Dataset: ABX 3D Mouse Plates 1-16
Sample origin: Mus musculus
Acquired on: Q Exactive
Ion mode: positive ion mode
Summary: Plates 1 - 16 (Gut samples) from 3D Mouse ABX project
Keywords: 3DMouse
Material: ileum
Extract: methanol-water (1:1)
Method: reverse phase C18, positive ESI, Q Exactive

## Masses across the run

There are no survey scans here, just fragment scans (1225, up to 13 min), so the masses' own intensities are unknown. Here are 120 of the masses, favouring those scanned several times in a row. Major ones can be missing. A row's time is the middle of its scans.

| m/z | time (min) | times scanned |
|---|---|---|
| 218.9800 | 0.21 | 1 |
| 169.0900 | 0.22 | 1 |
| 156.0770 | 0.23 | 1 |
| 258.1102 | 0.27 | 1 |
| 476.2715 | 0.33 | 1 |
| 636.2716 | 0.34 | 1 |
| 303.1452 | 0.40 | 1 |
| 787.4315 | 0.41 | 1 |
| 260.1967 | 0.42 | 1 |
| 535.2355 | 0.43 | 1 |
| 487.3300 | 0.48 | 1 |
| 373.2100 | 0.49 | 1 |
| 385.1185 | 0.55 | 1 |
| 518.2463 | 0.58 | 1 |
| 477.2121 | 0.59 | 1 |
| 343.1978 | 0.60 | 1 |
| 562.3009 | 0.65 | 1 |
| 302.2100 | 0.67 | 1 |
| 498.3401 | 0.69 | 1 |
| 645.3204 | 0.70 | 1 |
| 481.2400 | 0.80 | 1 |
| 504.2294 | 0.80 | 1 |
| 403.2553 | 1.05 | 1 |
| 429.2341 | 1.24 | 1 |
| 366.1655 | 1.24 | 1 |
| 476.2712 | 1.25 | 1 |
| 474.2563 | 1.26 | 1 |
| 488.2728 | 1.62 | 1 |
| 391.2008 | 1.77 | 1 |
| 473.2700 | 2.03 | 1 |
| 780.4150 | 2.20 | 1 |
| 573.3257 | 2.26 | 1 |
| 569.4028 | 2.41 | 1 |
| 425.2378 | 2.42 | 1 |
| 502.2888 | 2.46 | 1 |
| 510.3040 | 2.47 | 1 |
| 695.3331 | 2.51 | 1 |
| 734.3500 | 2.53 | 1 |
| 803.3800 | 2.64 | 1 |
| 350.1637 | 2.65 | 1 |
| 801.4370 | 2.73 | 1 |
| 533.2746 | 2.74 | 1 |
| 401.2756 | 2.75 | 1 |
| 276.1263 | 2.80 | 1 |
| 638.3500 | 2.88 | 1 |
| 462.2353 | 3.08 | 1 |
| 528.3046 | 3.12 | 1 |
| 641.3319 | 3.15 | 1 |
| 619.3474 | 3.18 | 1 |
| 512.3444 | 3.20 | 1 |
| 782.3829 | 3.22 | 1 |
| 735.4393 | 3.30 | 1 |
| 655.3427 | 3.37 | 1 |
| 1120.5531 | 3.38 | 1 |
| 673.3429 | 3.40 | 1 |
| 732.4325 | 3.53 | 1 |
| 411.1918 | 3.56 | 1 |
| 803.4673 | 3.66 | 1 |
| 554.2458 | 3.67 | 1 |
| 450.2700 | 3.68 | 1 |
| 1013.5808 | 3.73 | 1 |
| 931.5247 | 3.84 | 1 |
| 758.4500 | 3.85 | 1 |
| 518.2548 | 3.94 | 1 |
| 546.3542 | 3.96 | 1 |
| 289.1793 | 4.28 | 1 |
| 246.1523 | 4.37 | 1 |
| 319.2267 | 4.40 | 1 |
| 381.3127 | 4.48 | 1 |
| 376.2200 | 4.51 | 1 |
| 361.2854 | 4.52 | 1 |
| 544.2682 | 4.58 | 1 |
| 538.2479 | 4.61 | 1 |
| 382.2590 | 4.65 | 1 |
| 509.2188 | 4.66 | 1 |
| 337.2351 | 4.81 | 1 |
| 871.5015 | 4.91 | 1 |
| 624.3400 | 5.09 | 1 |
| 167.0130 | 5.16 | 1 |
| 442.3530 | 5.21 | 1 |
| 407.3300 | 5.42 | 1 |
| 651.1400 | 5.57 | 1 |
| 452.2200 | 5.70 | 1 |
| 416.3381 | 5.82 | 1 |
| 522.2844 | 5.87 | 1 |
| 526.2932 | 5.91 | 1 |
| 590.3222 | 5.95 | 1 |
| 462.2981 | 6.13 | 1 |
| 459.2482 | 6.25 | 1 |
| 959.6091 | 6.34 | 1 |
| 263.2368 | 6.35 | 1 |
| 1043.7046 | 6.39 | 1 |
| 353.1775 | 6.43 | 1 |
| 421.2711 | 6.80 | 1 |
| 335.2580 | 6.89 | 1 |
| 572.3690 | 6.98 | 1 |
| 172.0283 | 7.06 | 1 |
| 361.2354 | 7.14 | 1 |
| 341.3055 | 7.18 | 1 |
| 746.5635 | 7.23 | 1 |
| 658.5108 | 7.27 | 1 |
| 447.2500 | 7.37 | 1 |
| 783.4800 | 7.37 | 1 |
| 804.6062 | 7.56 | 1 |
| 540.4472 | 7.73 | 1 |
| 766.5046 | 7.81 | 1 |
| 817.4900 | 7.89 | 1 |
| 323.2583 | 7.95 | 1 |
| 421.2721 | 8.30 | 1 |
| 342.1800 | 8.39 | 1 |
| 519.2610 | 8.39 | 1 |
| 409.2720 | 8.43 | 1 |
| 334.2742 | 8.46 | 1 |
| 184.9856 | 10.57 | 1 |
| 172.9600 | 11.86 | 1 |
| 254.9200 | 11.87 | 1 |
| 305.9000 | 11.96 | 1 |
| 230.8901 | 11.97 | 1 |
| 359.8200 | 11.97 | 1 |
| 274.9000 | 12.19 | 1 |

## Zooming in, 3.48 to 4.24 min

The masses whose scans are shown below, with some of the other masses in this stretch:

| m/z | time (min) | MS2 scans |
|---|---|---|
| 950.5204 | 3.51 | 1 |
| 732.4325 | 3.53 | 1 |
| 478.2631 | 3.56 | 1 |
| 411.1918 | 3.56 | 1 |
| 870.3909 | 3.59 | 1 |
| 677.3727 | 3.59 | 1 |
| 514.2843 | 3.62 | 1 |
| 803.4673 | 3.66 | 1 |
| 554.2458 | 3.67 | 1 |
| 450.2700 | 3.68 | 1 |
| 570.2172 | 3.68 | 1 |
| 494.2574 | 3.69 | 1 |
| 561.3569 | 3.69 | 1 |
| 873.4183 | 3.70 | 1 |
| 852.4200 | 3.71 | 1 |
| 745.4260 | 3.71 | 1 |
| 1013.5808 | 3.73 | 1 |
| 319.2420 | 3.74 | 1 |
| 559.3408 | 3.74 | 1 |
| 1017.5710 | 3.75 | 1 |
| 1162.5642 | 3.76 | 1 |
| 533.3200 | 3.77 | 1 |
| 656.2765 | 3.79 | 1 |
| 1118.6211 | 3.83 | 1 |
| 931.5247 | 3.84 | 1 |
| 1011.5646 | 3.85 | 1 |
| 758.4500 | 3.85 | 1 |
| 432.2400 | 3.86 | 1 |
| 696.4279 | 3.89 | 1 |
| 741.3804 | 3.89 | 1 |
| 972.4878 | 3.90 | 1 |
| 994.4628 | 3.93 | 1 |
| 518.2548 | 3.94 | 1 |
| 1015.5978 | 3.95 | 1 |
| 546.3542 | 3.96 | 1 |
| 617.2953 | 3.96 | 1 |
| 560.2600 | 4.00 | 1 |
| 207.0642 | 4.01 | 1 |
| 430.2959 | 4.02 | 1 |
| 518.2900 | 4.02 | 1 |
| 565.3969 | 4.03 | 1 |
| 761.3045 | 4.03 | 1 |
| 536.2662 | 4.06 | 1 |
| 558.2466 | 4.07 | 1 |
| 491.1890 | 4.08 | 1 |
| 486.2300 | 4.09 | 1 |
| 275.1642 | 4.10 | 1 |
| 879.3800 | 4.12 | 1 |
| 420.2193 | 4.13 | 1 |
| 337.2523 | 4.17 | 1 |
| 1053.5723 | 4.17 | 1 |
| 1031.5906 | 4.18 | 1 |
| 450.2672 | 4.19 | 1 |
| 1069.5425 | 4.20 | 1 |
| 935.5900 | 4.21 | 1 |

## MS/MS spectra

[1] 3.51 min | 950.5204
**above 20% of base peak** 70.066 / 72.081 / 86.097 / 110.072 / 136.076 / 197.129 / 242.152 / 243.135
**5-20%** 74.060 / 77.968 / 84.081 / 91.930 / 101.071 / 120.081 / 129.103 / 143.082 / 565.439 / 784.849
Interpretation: Fragments with one fitting formula: 143.082 C6H11N2O2+, 136.076 C8H10NO+, 120.081 C8H10N+, 110.072 C5H8N3+, 101.071 C4H9N2O+, 86.097 C5H12N+, 84.081 C5H10N+, 74.060 C3H8NO+, 72.081 C4H10N+, 70.066 C4H8N+. Often a marker: 136.076 (tyrosine immonium), 110.072 (histidine immonium), 86.097 (leucine or isoleucine immonium); isomers are possible.

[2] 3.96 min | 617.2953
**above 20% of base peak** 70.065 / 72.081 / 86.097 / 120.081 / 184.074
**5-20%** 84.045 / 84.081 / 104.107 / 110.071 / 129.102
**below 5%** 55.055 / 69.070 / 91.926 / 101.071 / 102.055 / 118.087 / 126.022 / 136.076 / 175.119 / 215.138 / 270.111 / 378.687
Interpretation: Best ion formula, uncertain: C34H41N4O7+. This ion alone may not settle the call. Confidence 0.60.
Assigned peaks: 70.065 C4H8N+; 72.081 C4H10N+; 84.045 C4H6NO+; 84.081 C5H10N+; 86.097 C5H12N+; 101.071 C4H9N2O+; 102.055 C4H8NO2+; 104.107 C5H14NO+; 110.071 C5H8N3+; 118.087 C5H12NO2+; 120.081 C8H10N+; 136.076 C8H10NO+; 175.119 C6H15N4O2+

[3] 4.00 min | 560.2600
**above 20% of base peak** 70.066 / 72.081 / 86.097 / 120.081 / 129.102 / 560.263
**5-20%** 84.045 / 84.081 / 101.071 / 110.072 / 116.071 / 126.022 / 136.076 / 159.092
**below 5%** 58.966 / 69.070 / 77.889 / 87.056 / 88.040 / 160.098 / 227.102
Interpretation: Tentative formulas, best first: C28H38N3O9+, score 0.19. Fragments with one fitting formula: 159.092 C10H11N2+, 136.076 C8H10NO+, 120.081 C8H10N+, 116.071 C5H10NO2+, 110.072 C5H8N3+, 101.071 C4H9N2O+, 86.097 C5H12N+, 84.081 C5H10N+, 84.045 C4H6NO+, 72.081 C4H10N+, 70.066 C4H8N+. Often a marker: 136.076 (tyrosine immonium), 120.081 (phenylalanine immonium), 86.097 (leucine or isoleucine immonium); isomers are possible.

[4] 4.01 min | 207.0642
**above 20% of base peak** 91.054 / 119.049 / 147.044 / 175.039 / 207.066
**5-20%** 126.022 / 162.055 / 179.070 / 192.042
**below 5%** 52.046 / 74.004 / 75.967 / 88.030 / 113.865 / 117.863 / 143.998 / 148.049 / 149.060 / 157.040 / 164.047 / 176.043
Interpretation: C11H12O5, seen as [M+H-H2O]+. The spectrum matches Sinapic acid, COc1cc(C=CC(=O)O)cc(OC)c1O (MSI level 2). No standard was run, so an isomer is possible. Compound class: Cinnamic acids and derivatives.
Assigned peaks: 91.054 C7H7+ benzyl/tropylium; 119.049 C8H7O+ (C3H4O3 lost); 147.044 C9H7O2+ coumaroyl acylium; 175.039 C10H7O3+ (CH4O lost); 179.070 C10H11O3+ (CO lost); 192.042 C10H8O4+•; 207.066 C11H11O4+ precursor

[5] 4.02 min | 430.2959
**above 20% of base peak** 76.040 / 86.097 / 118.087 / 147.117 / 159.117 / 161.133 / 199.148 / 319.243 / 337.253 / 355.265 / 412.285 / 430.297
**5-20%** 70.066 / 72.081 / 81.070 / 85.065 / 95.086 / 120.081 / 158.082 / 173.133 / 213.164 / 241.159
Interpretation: Ion formula C26H40NO4+; adduct and structure open. Confidence 1.00. Class: Steroids and steroid derivatives.
Assigned peaks: 70.066 C4H8N+; 72.081 C4H10N+; 76.040 C2H6NO2+; 81.070 C6H9+; 85.065 C5H9O+; 86.097 C5H12N+; 95.086 C7H11+; 118.087 C5H12NO2+; 120.081 C8H10N+; 147.117 C11H15+; 158.082 C7H12NO3+; 159.117 C12H15+; 161.133 C12H17+; 173.133 C13H17+; 199.148 C15H19+; 213.164 C16H21+; 241.159 C17H21O+ (C9H19NO3 lost); 319.243 C24H31+; 337.253 C24H33O+ (C2H7NO3 lost); 355.265 C24H35O2+ (C2H5NO2 lost); 412.285 C26H38NO3+ (H2O lost); 430.297 C26H40NO4+ precursor

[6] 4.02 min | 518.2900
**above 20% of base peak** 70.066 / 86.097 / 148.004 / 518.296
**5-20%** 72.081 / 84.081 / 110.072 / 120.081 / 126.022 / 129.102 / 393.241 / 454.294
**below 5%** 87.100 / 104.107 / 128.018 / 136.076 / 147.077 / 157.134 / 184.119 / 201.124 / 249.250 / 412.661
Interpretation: Fragments with one fitting formula: 120.081 C8H10N+, 110.072 C5H8N3+, 86.097 C5H12N+, 84.081 C5H10N+, 72.081 C4H10N+, 70.066 C4H8N+. Often a marker: 86.097 (leucine or isoleucine immonium), 84.081 (lysine or pipecolate immonium), 70.066 (proline immonium); isomers are possible.

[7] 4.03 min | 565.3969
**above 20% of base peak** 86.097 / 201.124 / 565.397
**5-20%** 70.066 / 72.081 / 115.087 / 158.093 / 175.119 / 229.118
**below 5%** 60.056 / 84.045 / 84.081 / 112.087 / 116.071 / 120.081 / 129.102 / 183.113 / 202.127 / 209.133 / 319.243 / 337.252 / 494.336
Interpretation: Tentatively Arg-CA, CC(CCC(=O)NC(CCCNC(=N)N)C(=O)O)C1CCC2C3C(O)CC4CC(O)CCC4(C)C3CC(O)C12C or a related isomer (C30H52N4O6, [M+H]+). Confidence 0.61. Class: Steroids and steroid derivatives.
Assigned peaks: 70.066 C4H8N+; 72.081 C4H10N+; 84.045 C4H6NO+; 84.081 C5H10N+; 86.097 C5H12N+; 112.087 C5H10N3+; 115.087 C5H11N2O+; 116.071 C5H10NO2+; 120.081 C8H10N+; 158.093 C6H12N3O2+; 175.119 C6H15N4O2+; 183.113 C9H15N2O2+; 201.124 C9H17N2O3+; 209.133 C16H17+; 229.118 C10H17N2O4+; 565.397 C30H53N4O6+ precursor

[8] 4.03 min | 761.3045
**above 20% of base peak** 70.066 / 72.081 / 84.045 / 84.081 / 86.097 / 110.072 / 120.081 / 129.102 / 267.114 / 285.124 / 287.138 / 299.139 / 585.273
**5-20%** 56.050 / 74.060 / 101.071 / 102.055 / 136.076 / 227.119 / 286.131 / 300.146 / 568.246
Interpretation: Tentatively C=CC1=C(C)C(=CC2=NC(Cc3[nH]c(C=C4NC(=O)C(C)=C4C=C)c(C)c3CCC(=O)OC3OC(C(=O)O)C(O)C(O)C3O)C(CCC(=O)O)=C2C)NC1=O or a related isomer (C39H44N4O12, [M+H]+). Confidence 0.51.
Assigned peaks: 56.050 C3H6N+; 70.066 C4H8N+; 72.081 C4H10N+; 74.060 C3H8NO+; 84.045 C4H6NO+; 84.081 C5H10N+; 86.097 C5H12N+; 101.071 C4H9N2O+; 102.055 C4H8NO2+; 110.072 C5H8N3+; 120.081 C8H10N+; 136.076 C8H10NO+; 227.119 C14H15N2O+; 267.114 C16H15N2O2+; 285.124 C16H17N2O3+; 287.138 C16H19N2O3+; 299.139 C17H19N2O3+; 300.146 C14H22NO6+; 568.246 C33H34N3O6+ (C6H11NO6 lost); 585.273 C33H37N4O6+ (C6H8O6 lost)
Structure candidates for C39H44N4O12 [M+H]+, most likely first: C=CC1=C(C)C(=CC2=NC(Cc3[nH]c(C=C4NC(=O)C(C)=C4C=C)c(C)c3CCC(=O)OC3OC(C(=O)O)C(O)C(O)C3O)C(CCC(=O)O)=C2C)NC1=O 0.24; Bilirubin glucuronide, C=CC1=C(C)C(=Cc2[nH]c(Cc3[nH]c(C=C4NC(=O)C(C)=C4C=C)c(C)c3CCC(=O)O)c(CCC(=O)OC3OC(C(=O)O)C(O)C(O)C3O)c2C)NC1=O 0.21; C=CC1=C(C)C(=Cc2[nH]c(Cc3[nH]c(C=C4NC(=O)C(C)=C4C=C)c(C)c3CCC(=O)OC3C(O)C(O)OC(C(=O)O)C3O)c(CCC(=O)O)c2C)NC1=O 0.04; C=CC1=C(C)C(=Cc2[nH]c(Cc3[nH]c(C=C4NC(=O)C(C)=C4C=C)c(C)c3CCC(=O)O)c(CCC(=O)OC3C(O)C(O)OC(C(=O)O)C3O)c2C)NC1=O 0.04; other 0.47

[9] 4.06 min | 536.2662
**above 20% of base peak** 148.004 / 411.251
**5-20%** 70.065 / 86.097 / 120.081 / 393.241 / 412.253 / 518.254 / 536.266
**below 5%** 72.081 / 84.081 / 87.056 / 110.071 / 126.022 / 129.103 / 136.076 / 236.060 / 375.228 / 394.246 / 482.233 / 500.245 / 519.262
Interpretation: C26H43NNaO7S+; most likely C26H43NO7S as [M+Na]+. No structure assigned. Confidence 0.97. Class: Steroids and steroid derivatives.
Assigned peaks: 70.065 C4H8N+; 72.081 C4H10N+; 86.097 C5H12N+; 120.081 C8H10N+; 126.022 C2H8NO3S+; 411.251 C24H36NaO4+ (C2H7NO3S lost); 518.254 C26H41NNaO6S+ (H2O lost); 536.266 C26H43NNaO7S+ precursor
Structure candidates for C26H43NO7S [M+Na]+, most likely first: 7-oxo-taurodeoxycholate, CC(CCC(=O)NCCS(=O)(=O)O)C1CCC2C3C(=O)CC4CC(O)CCC4(C)C3CC(O)C12C 0.10; other 0.90

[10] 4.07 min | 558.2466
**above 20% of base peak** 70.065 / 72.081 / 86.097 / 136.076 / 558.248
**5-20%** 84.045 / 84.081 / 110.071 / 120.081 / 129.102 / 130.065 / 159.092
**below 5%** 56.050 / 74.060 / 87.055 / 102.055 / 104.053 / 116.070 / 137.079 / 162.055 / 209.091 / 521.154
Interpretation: Comes out with scan 9, and together they fit one molecule, C26H43NO7S, as [M+Na]+ there and [M+2Na-H]+ here. From this scan alone: Fragments with one fitting formula: 159.092 C10H11N2+, 136.076 C8H10NO+, 130.065 C9H8N+, 120.081 C8H10N+, 110.071 C5H8N3+, 102.055 C4H8NO2+, 87.055 C3H7N2O+, 86.097 C5H12N+, 84.081 C5H10N+, 84.045 C4H6NO+, 74.060 C3H8NO+, 72.081 C4H10N+, 70.065 C4H8N+, 56.050 C3H6N+. Often a marker: 159.092 (tryptophan immonium), 136.076 (tyrosine immonium), 130.065 (indole methylene); isomers are possible.

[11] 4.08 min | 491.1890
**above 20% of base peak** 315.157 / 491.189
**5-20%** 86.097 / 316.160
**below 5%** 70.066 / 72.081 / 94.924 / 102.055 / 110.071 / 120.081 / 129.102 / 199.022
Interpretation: Neutral losses: C6H8O6 to 315.157. Fragments with one fitting formula: 86.097 C5H12N+.

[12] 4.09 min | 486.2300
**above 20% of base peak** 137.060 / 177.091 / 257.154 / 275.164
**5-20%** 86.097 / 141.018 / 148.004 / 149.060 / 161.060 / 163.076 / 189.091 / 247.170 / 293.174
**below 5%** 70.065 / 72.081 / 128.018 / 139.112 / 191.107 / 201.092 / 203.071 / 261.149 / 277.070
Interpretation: Tentative formulas, best first: C18H36N3O12+, score 0.44. Fragments with one fitting formula: 86.097 C5H12N+. Often a marker: 86.097 (leucine or isoleucine immonium); isomers are possible.

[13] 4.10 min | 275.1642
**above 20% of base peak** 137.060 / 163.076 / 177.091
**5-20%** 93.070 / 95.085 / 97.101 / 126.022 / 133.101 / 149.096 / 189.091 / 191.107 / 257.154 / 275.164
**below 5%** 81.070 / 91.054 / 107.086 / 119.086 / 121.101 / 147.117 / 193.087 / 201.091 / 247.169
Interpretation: Ion formula C17H23O3+; adduct and structure open. Confidence 1.00.
Assigned peaks: 93.070 C7H9+ (C10H14O3 lost); 95.085 C7H11+ (C10H12O3 lost); 97.101 C7H13+ (C10H10O3 lost); 133.101 C10H13+ (C7H10O3 lost); 137.060 C8H9O2+ (C9H14O lost); 149.096 C10H13O+ (C7H10O2 lost); 163.076 C10H11O2+ (C7H12O lost); 177.091 C11H13O2+ (C6H10O lost); 189.091 C12H13O2+ (C5H10O lost); 191.107 C12H15O2+ (C5H8O lost); 257.154 C17H21O2+ (H2O lost); 275.164 C17H23O3+ precursor

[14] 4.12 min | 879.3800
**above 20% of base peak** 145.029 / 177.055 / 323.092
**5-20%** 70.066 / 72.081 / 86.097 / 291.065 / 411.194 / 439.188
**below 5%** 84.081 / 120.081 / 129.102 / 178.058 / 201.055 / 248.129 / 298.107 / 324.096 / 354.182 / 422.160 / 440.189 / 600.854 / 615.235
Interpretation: Fragments with one fitting formula: 86.097 C5H12N+, 72.081 C4H10N+, 70.066 C4H8N+.

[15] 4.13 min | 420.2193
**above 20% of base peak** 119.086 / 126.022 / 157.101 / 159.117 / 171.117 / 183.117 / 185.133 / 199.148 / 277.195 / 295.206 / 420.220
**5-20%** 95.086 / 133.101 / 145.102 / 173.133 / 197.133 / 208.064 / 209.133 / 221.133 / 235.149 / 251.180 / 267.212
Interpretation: Tentative formulas, best first: C23H34NO4S+, score 0.34. Fragments with one fitting formula: 173.133 C13H17+, 171.117 C13H15+, 159.117 C12H15+, 157.101 C12H13+, 145.102 C11H13+, 133.101 C10H13+, 119.086 C9H11+, 95.086 C7H11+.

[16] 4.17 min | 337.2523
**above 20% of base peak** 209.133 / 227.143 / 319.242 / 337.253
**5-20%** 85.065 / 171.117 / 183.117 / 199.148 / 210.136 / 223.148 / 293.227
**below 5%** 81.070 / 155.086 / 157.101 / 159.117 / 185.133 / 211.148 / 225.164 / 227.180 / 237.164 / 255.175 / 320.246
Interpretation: Best ion formula, uncertain: C24H33O+. Confidence 0.84.
Assigned peaks: 85.065 C5H9O+; 157.101 C12H13+ (C12H20O lost); 171.117 C13H15+ (C11H18O lost); 183.117 C14H15+ (C10H18O lost); 199.148 C15H19+ (C9H14O lost); 209.133 C16H17+ (C8H16O lost); 211.148 C16H19+ (C8H14O lost); 223.148 C17H19+ (C7H14O lost); 227.143 C16H19O+ (C8H14 lost); 237.164 C18H21+ (C6H12O lost); 293.227 C22H29+ (C2H4O lost); 319.242 C24H31+ (H2O lost); 337.253 C24H33O+ precursor

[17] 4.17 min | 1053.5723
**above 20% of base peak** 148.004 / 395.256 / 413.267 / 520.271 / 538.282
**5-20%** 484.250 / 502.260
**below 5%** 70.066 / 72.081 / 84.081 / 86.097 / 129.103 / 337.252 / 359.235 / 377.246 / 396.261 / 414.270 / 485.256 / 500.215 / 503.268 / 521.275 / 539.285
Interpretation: Ion formula C52H90N2NaO14S2+; adduct and structure open. Confidence 1.00. Class: Steroids and steroid derivatives.
Assigned peaks: 86.097 C5H12N+

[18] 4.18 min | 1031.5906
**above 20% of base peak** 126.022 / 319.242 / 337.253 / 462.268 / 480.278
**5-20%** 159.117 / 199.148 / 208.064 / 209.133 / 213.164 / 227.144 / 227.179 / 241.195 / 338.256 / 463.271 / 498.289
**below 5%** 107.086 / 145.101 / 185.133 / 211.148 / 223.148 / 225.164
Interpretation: Ion formula C52H91N2O14S2+; adduct and structure open. Confidence 1.00. Class: Steroids and steroid derivatives.
Assigned peaks: 126.022 C2H8NO3S+; 159.117 C12H15+; 199.148 C15H19+; 208.064 C7H14NO4S+; 211.148 C16H19+; 213.164 C16H21+; 227.144 C16H19O+; 227.179 C17H23+; 241.195 C18H25+; 462.268 C26H40NO4S+

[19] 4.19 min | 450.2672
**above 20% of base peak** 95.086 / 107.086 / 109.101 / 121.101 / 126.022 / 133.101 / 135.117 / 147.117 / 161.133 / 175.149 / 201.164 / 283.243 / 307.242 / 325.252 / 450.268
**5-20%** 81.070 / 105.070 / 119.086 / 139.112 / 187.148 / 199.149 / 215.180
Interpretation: Ion formula C25H40NO4S+; adduct and structure open. Confidence 0.99. Class: Steroids and steroid derivatives.
Assigned peaks: 81.070 C6H9+; 95.086 C7H11+; 105.070 C8H9+; 107.086 C8H11+; 109.101 C8H13+; 119.086 C9H11+; 121.101 C9H13+; 126.022 C2H8NO3S+; 133.101 C10H13+; 135.117 C10H15+; 139.112 C9H15O+; 147.117 C11H15+; 161.133 C12H17+; 175.149 C13H19+; 187.148 C14H19+; 199.149 C15H19+; 201.164 C15H21+; 215.180 C16H23+; 283.243 C21H31+ (C4H9NO4S lost); 307.242 C23H31+; 325.252 C23H33O+ (C2H7NO3S lost); 450.268 C25H40NO4S+ precursor

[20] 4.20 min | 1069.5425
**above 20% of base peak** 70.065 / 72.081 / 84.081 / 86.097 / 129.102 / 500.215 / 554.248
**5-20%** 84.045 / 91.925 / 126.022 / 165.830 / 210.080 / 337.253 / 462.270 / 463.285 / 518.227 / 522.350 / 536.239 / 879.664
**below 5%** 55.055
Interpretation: Best ion formula, uncertain: C52H90KN2O14S2+. This ion alone may not settle the call. Confidence 0.87.
Assigned peaks: 55.055 C4H7+; 70.065 C4H8N+; 72.081 C4H10N+; 84.045 C4H6NO+; 84.081 C5H10N+; 86.097 C5H12N+; 126.022 C2H8NO3S+; 210.080 C7H16NO4S+

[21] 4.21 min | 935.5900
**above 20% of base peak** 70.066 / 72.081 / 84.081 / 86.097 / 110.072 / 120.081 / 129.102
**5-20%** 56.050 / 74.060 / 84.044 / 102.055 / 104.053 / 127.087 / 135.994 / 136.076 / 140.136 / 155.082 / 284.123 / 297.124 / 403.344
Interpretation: Fragments with one fitting formula: 155.082 C7H11N2O2+, 136.076 C8H10NO+, 127.087 C6H11N2O+, 120.081 C8H10N+, 110.072 C5H8N3+, 102.055 C4H8NO2+, 86.097 C5H12N+, 84.081 C5H10N+, 84.044 C4H6NO+, 74.060 C3H8NO+, 72.081 C4H10N+, 70.066 C4H8N+, 56.050 C3H6N+. Often a marker: 120.081 (phenylalanine immonium), 110.072 (histidine immonium), 86.097 (leucine or isoleucine immonium); isomers are possible.

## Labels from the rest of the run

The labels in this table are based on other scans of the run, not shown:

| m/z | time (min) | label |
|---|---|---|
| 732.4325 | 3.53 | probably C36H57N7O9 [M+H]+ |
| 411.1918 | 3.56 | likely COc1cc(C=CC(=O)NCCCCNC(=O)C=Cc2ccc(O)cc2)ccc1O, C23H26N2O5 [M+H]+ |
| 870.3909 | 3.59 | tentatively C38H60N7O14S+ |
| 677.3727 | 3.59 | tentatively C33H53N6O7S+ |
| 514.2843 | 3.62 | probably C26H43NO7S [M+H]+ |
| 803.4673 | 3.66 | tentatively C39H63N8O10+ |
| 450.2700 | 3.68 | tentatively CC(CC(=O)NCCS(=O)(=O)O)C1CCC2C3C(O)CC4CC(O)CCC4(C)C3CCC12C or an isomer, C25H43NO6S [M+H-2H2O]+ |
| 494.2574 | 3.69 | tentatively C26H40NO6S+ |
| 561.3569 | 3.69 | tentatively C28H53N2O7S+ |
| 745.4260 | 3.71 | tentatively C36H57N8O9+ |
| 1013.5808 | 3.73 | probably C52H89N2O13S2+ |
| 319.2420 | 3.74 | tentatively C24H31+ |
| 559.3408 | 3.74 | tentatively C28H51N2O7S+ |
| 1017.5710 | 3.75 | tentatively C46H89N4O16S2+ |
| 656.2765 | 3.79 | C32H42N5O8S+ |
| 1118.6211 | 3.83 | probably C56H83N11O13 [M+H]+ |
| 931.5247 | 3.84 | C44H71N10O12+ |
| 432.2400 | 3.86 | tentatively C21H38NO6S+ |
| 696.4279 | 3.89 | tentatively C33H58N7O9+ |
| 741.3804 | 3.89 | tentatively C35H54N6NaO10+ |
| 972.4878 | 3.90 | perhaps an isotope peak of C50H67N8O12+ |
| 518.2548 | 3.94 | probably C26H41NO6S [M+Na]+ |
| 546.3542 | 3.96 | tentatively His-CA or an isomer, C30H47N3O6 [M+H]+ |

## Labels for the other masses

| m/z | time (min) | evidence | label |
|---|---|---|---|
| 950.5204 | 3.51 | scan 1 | unknown |
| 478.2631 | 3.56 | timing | probably [M+H-2H2O]+ of the molecule that gives 514.2843 (C26H43NO7S) |
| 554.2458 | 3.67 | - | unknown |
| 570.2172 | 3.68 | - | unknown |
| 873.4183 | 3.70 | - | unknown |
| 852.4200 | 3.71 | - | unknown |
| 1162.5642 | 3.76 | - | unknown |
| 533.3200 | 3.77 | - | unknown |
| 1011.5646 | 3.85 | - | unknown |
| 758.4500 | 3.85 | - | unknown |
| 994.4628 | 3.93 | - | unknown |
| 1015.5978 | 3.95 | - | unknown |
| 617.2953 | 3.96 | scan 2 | tentatively C34H41N4O7+ |
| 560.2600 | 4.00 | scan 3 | unknown |
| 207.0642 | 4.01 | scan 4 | putatively Sinapic acid, C11H12O5 [M+H-H2O]+ |
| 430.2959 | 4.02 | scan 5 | C26H40NO4+ |
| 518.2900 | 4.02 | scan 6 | unknown |
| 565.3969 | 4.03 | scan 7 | tentatively Arg-CA or an isomer, C30H52N4O6 [M+H]+ |
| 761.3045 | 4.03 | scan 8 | tentatively C=CC1=C(C)C(=CC2=NC(Cc3[nH]c(C=C4NC(=O)C(C)=C4C=C)c(C)c3CCC(=O)OC3OC(C(=O)O)C(O)C(O)C3O)C(CCC(=O)O)=C2C)NC1=O or an isomer, C39H44N4O12 [M+H]+ |
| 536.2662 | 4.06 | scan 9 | probably C26H43NO7S [M+Na]+ |
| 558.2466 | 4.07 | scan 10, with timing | probably [M+2Na-H]+ of the molecule that gives 536.2662 (C26H43NO7S) |
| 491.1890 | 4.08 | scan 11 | unknown |
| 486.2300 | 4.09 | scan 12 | unknown |
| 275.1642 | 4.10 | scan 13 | C17H23O3+ |
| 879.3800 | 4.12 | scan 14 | unknown |
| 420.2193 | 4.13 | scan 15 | unknown |
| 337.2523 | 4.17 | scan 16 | tentatively C24H33O+ |
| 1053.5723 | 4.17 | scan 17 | C52H90N2NaO14S2+ |
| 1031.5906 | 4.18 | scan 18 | C52H91N2O14S2+ |
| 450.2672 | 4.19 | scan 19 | C25H40NO4S+ |
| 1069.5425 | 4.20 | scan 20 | tentatively C52H90KN2O14S2+ |
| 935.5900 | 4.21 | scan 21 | unknown |

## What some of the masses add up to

- At 3.62 min, 2 masses probably come from one molecule, C26H43NO7S: 514.2843 [M+H]+ and 478.2631 [M+H-2H2O]+.
- At 4.06 min, 2 masses probably come from one molecule, C26H43NO7S: 536.2662 [M+Na]+ and 558.2466 [M+2Na-H]+.